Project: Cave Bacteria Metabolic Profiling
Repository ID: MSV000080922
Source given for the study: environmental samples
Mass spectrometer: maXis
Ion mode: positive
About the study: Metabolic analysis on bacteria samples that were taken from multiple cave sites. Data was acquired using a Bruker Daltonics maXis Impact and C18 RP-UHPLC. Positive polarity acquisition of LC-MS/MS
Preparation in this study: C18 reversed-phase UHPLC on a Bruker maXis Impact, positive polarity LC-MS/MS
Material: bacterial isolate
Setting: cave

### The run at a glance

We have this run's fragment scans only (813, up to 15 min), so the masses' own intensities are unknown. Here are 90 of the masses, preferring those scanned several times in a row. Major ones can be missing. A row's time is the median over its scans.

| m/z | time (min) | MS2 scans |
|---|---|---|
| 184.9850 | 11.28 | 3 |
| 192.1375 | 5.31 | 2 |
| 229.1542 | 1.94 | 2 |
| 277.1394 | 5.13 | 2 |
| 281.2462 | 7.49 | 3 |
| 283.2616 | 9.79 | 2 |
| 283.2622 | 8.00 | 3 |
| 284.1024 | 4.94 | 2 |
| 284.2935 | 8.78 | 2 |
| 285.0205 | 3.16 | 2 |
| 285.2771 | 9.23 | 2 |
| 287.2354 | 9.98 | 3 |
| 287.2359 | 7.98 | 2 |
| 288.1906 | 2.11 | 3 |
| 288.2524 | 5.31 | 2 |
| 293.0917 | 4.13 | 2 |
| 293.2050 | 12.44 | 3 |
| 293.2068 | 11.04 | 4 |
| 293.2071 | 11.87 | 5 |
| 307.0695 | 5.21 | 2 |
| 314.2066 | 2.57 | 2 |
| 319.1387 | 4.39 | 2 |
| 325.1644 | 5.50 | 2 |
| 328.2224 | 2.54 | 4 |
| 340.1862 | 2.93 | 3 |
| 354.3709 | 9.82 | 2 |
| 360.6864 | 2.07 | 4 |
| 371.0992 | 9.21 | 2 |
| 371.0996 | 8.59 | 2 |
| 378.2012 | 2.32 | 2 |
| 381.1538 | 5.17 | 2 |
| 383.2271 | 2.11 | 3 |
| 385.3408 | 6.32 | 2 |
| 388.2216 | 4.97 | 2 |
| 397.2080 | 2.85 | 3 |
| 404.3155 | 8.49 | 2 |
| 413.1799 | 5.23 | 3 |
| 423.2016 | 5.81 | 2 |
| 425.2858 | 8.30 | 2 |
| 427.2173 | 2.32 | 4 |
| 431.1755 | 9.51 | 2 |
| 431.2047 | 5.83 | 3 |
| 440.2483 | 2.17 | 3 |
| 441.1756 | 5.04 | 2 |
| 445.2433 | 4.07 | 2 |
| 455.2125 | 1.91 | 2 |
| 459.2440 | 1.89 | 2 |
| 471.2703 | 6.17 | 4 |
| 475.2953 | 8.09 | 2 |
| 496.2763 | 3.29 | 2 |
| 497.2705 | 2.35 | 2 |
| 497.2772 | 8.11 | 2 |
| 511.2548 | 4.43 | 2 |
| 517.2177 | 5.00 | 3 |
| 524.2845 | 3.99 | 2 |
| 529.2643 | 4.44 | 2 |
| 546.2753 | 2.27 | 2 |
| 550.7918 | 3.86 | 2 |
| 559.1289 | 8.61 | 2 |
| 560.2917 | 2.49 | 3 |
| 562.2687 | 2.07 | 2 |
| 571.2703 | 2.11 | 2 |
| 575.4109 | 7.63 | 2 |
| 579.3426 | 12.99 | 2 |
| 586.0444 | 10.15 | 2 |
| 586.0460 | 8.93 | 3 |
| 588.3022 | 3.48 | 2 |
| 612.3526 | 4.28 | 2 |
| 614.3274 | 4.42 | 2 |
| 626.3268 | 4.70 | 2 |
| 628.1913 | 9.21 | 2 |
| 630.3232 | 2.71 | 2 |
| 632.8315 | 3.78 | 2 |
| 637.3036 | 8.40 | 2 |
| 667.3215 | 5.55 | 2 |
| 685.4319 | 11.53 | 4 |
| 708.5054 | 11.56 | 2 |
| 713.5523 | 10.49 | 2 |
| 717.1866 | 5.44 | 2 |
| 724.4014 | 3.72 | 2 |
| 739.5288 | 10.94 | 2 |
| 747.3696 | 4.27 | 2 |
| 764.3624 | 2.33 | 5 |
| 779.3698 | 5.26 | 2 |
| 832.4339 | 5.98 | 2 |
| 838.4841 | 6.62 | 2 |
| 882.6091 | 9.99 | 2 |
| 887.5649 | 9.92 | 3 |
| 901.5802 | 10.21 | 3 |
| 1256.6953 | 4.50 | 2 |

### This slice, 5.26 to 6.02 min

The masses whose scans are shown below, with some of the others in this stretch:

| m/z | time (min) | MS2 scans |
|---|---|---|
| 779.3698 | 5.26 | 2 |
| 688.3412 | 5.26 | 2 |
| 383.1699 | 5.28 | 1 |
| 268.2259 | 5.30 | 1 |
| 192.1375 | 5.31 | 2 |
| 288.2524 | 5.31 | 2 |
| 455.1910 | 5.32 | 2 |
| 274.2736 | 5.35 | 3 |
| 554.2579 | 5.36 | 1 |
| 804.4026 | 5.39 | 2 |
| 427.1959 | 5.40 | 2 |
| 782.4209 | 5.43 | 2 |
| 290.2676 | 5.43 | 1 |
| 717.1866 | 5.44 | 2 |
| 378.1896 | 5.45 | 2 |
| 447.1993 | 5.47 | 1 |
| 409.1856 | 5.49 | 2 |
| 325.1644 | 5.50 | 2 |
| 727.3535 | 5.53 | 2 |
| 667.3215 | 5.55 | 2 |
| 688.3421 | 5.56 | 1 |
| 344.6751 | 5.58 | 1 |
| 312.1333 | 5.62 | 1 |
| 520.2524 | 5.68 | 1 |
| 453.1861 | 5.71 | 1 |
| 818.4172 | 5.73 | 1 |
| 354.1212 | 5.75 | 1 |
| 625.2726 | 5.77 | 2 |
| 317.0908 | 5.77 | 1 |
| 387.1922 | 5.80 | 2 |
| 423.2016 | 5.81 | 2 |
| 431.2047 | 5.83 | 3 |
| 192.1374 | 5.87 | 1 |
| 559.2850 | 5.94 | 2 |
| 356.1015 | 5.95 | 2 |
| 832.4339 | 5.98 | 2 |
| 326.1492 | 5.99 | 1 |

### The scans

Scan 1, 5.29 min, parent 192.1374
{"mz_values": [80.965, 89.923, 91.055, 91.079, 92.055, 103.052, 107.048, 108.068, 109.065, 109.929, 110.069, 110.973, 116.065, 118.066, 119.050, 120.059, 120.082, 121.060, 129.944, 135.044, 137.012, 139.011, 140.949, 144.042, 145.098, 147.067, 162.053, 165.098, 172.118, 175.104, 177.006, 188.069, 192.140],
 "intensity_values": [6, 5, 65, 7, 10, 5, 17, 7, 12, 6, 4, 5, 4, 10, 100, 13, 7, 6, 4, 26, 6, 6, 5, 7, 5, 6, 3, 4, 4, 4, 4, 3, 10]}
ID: Ion C12H18NO+, likely [M+H]+ of C12H17NO; structure open. A better scan would help confirm this. (p = 0.84).
Peak formulas, by exact mass: 91.055 = C7H7+ | 103.052 = C8H7+ | 107.048 = C7H7O+ | 109.065 = C7H9O+ | 118.066 = C8H8N+ | 119.050 = C8H7O+ | 120.082 = C8H10N+ | 192.140 = precursor
Ranked candidates for C12H17NO [M+H]+: DEET, CCN(CC)C(=O)c1cccc(C)c1 21% | not listed 79%

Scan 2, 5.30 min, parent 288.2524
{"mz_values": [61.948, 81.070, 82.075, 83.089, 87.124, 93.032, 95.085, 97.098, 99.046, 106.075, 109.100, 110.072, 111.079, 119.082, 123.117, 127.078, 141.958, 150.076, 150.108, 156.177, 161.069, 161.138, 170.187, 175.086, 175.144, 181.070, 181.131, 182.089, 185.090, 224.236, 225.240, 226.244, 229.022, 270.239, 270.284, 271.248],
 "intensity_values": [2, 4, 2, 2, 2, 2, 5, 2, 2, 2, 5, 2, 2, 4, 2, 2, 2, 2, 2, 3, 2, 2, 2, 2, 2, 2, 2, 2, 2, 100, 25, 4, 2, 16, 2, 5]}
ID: Ion formula C16H34NO3+; adduct and structure open. A better scan would help confirm this. (p = 0.92).
Peak formulas, by exact mass: 95.085 = C7H11+ | 109.100 = C8H13+ | 224.236 = C15H30N+

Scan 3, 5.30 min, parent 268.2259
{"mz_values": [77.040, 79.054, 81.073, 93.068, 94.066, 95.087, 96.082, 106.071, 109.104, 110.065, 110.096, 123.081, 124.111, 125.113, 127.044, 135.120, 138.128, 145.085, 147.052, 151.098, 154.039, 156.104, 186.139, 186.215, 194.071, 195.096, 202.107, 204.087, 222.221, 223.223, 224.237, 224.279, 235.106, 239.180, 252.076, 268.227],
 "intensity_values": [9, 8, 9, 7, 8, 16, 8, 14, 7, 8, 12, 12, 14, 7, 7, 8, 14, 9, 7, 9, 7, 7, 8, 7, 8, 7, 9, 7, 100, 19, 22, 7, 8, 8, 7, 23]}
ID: Ion formula probably C16H30NO2+. (p = 0.84).
Peak formulas, by exact mass: 77.040 = C6H5+ | 79.054 = C6H7+ | 93.068 = C7H9+ | 94.066 = C6H8N+ | 95.087 = C7H11+ | 96.082 = C6H10N+ | 110.096 = C7H12N+ | 123.081 = C8H11O+ | 124.111 = C8H14N+ | 138.128 = C9H16N+ | 156.104 = C8H14NO2+ | 222.221 = C15H28N+ | 224.237 = C15H30N+ | 268.227 = precursor

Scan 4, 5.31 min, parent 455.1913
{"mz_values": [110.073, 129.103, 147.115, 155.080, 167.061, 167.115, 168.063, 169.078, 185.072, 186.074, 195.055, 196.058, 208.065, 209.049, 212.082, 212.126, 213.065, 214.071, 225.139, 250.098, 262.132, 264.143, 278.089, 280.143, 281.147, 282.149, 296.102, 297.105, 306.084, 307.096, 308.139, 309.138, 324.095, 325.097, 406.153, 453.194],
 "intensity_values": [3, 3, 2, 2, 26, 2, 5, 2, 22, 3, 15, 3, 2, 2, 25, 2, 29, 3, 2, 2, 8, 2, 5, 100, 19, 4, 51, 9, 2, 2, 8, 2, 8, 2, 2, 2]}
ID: Ion formula probably C23H27N4O6+. (p = 0.53).
Peak formulas, by exact mass: 167.061 = C11H7N2+ | 185.072 = C11H9N2O+ | 195.055 = C12H7N2O+ | 212.082 = C12H10N3O+ | 213.065 = C12H9N2O2+ | 262.132 = C17H16N3+ | 280.143 = C17H18N3O+ | 296.102 = C16H14N3O3+ | 308.139 = C18H18N3O2+ | 324.095 = C17H14N3O4+

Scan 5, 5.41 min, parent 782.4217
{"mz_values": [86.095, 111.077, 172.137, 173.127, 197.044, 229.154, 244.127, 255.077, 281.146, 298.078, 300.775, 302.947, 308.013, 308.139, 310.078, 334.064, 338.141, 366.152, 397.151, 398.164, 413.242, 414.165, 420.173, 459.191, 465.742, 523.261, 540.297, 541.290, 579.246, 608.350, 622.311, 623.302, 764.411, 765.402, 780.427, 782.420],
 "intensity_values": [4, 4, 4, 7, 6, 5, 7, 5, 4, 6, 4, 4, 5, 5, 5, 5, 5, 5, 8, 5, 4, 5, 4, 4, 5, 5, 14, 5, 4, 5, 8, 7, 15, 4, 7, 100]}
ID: Neutral losses: NH3 to 765.402, H2O to 764.411. Low-mass fragments fit 86.095 C5H12N+.

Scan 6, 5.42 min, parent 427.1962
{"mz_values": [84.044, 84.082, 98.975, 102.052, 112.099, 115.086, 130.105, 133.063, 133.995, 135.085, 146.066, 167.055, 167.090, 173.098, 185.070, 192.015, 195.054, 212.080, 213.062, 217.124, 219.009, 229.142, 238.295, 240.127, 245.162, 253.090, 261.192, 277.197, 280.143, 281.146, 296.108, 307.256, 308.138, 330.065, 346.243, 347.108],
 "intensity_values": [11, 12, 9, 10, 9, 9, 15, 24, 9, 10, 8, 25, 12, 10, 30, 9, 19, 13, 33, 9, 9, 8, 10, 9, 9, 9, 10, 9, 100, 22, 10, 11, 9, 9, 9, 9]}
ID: Ion C22H27N4O5+, likely [M+H]+ of C22H26N4O5; structure open. (p = 0.89). Likely class: Carboxylic acids and derivatives. A better scan would help confirm this.
Peak formulas, by exact mass: 84.044 = C4H6NO+ | 84.082 = C5H10N+ | 115.086 = C5H11N2O+ | 167.055 = C6H7N4O2+ | 167.090 = C6H15O5+ | 173.098 = C12H13O+ | 185.070 = C11H9N2O+ | 212.080 = C12H10N3O+ | 213.062 = C7H9N4O4+ | 217.124 = C14H17O2+ | 229.142 = C12H21O4+ | 245.162 = C10H21N4O3+ | 280.143 = C17H18N3O+ | 296.108 = C21H14NO+ | 308.138 = C18H18N3O2+
Ranked candidates for C22H26N4O5 [M+H]+: CC(C)CC(NC(=O)c1cc2c(cn1)[nH]c1ccccc12)C(=O)NC(C(=O)O)C(C)O 28% | CCC(C)C(NC(=O)c1cc2c(cn1)[nH]c1ccccc12)C(=O)NC(C(=O)O)C(C)O 24% | not listed 48%

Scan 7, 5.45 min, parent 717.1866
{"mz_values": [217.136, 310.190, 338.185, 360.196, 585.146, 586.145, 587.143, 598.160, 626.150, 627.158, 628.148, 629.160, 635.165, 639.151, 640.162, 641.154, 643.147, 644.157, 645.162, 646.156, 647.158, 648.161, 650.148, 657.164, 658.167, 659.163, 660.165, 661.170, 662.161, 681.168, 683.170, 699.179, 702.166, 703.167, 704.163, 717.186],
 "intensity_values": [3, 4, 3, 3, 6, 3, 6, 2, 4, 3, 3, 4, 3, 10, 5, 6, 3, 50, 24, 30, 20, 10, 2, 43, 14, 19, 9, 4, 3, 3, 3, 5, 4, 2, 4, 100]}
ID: Neutral losses: C2H4O2 to 657.164, C5H8O4 to 585.146.

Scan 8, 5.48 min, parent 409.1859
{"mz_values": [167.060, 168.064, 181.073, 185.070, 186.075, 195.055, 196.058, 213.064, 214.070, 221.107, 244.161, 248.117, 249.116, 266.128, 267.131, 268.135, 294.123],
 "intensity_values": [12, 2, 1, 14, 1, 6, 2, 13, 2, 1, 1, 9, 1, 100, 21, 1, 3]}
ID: [M+H]+ of C22H24N4O4; a weak lead is CC(C)C(NC(=O)c1cc2c(cn1)[nH]c1ccccc12)C(=O)N1CCCC1C(=O)O or something close to it. (p = 0.63).
Peak formulas, by exact mass: 167.060 = C11H7N2+ | 185.070 = C11H9N2O+ | 195.055 = C12H7N2O+ | 248.117 = C16H14N3+ | 266.128 = C16H16N3O+

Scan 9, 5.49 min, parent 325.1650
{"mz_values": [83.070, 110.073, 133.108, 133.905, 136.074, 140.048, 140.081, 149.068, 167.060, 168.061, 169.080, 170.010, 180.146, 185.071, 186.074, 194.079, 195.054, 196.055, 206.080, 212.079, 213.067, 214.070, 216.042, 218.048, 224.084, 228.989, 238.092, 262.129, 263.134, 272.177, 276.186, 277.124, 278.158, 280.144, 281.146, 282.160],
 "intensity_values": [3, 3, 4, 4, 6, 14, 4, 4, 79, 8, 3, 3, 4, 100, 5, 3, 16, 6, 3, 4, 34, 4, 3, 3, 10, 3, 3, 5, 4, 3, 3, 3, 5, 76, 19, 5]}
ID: Ion C18H21N4O2+, likely [M+H]+ of C18H20N4O2; structure open. (p = 0.82).
Peak formulas, by exact mass: 133.108 = C4H13N4O+ | 140.048 = C10H6N+ | 167.060 = C11H7N2+ | 185.071 = C11H9N2O+ | 195.054 = C12H7N2O+ | 213.067 = C12H9N2O2+ | 224.084 = C13H10N3O+ | 280.144 = C17H18N3O+ | 282.160 = C17H20N3O+

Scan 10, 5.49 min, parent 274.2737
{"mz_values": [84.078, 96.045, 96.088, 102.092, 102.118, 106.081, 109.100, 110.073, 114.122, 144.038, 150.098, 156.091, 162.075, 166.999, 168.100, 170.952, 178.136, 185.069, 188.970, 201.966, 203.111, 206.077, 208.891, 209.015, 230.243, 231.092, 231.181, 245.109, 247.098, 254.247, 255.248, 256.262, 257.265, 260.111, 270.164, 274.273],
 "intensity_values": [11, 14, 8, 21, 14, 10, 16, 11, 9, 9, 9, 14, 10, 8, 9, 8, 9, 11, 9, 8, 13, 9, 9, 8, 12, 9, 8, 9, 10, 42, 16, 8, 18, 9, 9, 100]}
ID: Ion formula probably C16H36NO2+.

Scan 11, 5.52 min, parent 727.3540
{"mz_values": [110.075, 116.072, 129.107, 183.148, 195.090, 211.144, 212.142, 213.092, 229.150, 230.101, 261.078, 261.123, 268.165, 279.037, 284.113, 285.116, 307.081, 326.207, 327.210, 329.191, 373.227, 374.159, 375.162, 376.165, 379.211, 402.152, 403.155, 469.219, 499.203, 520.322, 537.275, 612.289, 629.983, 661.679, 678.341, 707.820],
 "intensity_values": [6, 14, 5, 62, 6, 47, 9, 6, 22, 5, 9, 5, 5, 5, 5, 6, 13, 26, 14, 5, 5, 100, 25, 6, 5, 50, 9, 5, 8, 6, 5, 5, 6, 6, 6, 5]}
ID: Low-mass fragments fit 116.072 C5H10NO2+.

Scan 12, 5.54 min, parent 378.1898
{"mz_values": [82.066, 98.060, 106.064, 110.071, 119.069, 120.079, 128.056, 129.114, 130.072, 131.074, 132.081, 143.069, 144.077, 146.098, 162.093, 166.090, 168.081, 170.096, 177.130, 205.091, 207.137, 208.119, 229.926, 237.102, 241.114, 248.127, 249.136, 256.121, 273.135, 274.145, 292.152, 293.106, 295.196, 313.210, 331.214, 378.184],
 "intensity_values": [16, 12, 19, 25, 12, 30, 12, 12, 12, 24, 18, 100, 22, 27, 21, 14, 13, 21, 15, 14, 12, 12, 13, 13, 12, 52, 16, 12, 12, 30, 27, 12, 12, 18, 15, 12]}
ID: Ion C20H28NO6+, likely [M+H]+ of C20H27NO6; structure open. (p = 0.80).
Peak formulas, by exact mass: 82.066 = C5H8N+ | 98.060 = C5H8NO+ | 106.064 = C7H8N+ | 119.069 = C5H11O3+ | 120.079 = C8H10N+ | 132.081 = C9H10N+ | 143.069 = C7H11O3+ | 146.098 = C10H12N+ | 168.081 = C12H10N+ | 170.096 = C12H12N+ | 207.137 = C13H19O2+ | 208.119 = C8H18NO5+ | 248.127 = C14H18NO3+ | 256.121 = C12H18NO5+ | 273.135 = C13H21O6+ | 274.145 = C16H20NO3+ | 292.152 = C16H22NO4+
Ranked candidates for C20H27NO6 [M+H]+: C=C(C)C(=O)OCC(O)CN(CC(O)COC(=O)C(=C)C)c1ccccc1 38% | not listed 62%

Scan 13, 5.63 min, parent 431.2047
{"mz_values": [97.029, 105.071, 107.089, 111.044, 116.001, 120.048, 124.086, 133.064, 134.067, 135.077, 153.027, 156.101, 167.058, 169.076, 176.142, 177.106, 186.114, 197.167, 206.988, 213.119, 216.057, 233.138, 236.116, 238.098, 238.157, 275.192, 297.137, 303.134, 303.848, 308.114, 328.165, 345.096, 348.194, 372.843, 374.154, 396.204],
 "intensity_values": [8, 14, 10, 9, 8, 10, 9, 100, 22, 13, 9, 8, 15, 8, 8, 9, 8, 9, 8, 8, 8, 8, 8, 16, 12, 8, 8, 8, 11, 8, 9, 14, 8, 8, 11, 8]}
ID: Ion formula probably C24H31O7+. A better scan would help confirm this. (p = 0.77).
Peak formulas, by exact mass: 97.029 = C5H5O2+ | 105.071 = C8H9+ | 111.044 = C6H7O2+ | 133.064 = C9H9O+ | 233.138 = C11H21O5+ | 297.137 = C15H21O6+ | 345.096 = C18H17O7+

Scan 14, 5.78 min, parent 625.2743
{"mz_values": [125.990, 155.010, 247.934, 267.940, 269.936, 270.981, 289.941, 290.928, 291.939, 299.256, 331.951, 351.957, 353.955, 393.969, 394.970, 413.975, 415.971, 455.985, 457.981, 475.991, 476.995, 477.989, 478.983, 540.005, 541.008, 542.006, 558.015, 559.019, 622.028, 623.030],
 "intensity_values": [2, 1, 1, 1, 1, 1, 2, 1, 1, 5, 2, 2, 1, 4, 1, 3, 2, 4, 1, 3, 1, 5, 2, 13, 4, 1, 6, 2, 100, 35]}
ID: Ion formula probably C24H51O14P2+. A better scan would help confirm this. Much of the strong signal is not assigned to this ion.

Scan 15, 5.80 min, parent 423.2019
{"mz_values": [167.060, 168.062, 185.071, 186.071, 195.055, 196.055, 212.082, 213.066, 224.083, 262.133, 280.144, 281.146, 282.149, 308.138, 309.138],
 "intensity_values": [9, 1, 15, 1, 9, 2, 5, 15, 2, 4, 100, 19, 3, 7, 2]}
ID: [M+H]+ of C23H26N4O4; a weak lead is CC(C)CC(NC(=O)c1cc2c(cn1)[nH]c1ccccc12)C(=O)N1CCCC1C(=O)O or something close to it. (p = 0.67). Likely class: Carboxylic acids and derivatives.
Peak formulas, by exact mass: 167.060 = C11H7N2+ | 185.071 = C11H9N2O+ | 195.055 = C12H7N2O+ | 212.082 = C12H10N3O+ | 213.066 = C12H9N2O2+ | 262.133 = C17H16N3+ | 280.144 = C17H18N3O+ | 308.138 = C18H18N3O2+

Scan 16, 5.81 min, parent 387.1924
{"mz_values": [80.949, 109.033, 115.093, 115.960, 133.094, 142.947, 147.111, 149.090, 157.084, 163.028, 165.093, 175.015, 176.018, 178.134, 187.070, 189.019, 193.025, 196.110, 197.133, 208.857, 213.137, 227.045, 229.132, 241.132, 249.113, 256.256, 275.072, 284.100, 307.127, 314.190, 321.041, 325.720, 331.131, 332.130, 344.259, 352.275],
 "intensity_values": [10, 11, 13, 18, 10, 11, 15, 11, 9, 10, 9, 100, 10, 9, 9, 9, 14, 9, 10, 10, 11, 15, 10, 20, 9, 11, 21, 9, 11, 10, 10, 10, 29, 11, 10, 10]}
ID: Ion C21H27N2O5+, likely [M+H]+ of C21H26N2O5; structure open. A better scan would help confirm this. (p = 0.76).
Peak formulas, by exact mass: 147.111 = C6H15N2O2+ | 187.070 = C7H11N2O4+ | 193.025 = C8H5N2O4+ | 196.110 = C14H14N+ | 197.133 = C15H17+ | 227.045 = C12H7N2O3+ | 229.132 = C14H17N2O+ | 241.132 = C15H17N2O+ | 249.113 = C14H17O4+ | 307.127 = C15H19N2O5+ | 331.131 = C17H19N2O5+

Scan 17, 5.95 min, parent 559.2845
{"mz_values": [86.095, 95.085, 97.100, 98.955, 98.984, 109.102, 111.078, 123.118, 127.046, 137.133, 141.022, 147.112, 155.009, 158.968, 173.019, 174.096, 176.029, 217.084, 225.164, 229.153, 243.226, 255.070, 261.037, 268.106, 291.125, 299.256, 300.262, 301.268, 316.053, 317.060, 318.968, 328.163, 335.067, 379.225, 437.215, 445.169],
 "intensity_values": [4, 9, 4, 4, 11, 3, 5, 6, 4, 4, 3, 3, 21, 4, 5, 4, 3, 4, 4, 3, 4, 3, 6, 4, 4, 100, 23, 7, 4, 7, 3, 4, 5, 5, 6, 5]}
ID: Ion C24H48O12P+, likely [M+H]+ of C24H47O12P; structure open. (p = 0.92). Likely class: Glycerophospholipids. A better scan would help confirm this.
Peak formulas, by exact mass: 95.085 = C7H11+ | 97.100 = C7H13+ | 98.984 = H4O4P+ | 123.118 = C9H15+ | 155.009 = C3H8O5P+ | 173.019 = C3H10O6P+ | 299.256 = C18H35O3+ | 317.060 = C9H18O10P+ | 379.225 = C18H36O6P+

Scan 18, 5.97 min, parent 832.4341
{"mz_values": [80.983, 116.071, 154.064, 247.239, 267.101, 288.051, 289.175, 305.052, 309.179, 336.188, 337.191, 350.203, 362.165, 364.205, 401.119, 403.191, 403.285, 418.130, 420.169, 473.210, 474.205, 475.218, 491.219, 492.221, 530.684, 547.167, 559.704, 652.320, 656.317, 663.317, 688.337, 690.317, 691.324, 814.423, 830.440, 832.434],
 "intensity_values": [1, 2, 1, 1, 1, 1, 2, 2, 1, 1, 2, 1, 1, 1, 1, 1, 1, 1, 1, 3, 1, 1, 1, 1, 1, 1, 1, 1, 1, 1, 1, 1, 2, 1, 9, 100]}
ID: Neutral losses: H2O to 814.423. Low-mass fragments fit 116.071 C5H10NO2+.

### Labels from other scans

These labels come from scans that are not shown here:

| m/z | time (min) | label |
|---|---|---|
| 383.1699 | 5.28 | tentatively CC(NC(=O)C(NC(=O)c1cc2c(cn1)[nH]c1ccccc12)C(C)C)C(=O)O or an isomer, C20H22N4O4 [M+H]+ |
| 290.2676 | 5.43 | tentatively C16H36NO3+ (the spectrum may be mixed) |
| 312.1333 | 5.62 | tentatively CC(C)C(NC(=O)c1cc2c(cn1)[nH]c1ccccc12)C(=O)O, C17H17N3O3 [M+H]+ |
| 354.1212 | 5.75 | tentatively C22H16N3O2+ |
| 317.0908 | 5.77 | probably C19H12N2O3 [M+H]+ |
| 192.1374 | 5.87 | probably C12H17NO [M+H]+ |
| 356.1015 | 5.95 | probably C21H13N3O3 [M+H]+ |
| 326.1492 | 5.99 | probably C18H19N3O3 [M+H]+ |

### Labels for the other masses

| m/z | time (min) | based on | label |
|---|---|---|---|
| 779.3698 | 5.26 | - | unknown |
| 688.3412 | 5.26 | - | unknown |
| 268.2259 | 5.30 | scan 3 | tentatively C16H30NO2+ |
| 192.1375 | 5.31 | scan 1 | probably C12H17NO [M+H]+ |
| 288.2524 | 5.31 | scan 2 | probably C16H34NO3+ |
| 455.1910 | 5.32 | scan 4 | tentatively C23H27N4O6+ |
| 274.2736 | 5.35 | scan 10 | tentatively C16H36NO2+ |
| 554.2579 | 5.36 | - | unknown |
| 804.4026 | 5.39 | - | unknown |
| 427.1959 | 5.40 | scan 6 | probably C22H26N4O5 [M+H]+ |
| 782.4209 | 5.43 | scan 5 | unknown |
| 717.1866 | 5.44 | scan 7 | unknown |
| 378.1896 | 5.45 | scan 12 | probably C20H27NO6 [M+H]+ |
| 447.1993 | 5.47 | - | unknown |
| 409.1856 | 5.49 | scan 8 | tentatively CC(C)C(NC(=O)c1cc2c(cn1)[nH]c1ccccc12)C(=O)N1CCCC1C(=O)O or an isomer, C22H24N4O4 [M+H]+ |
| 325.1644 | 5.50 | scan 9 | probably C18H20N4O2 [M+H]+ |
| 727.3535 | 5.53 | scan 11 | unknown |
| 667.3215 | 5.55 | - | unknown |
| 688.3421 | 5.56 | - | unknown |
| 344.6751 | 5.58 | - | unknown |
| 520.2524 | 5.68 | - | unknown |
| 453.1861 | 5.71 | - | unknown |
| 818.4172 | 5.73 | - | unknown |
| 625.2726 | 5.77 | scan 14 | tentatively C24H51O14P2+ (the spectrum may be mixed) |
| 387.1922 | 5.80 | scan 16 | probably C21H26N2O5 [M+H]+ |
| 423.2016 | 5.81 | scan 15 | tentatively CC(C)CC(NC(=O)c1cc2c(cn1)[nH]c1ccccc12)C(=O)N1CCCC1C(=O)O or an isomer, C23H26N4O4 [M+H]+ |
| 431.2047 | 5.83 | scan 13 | tentatively C24H31O7+ |
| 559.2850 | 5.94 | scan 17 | probably C24H47O12P [M+H]+ |
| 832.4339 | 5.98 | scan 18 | unknown |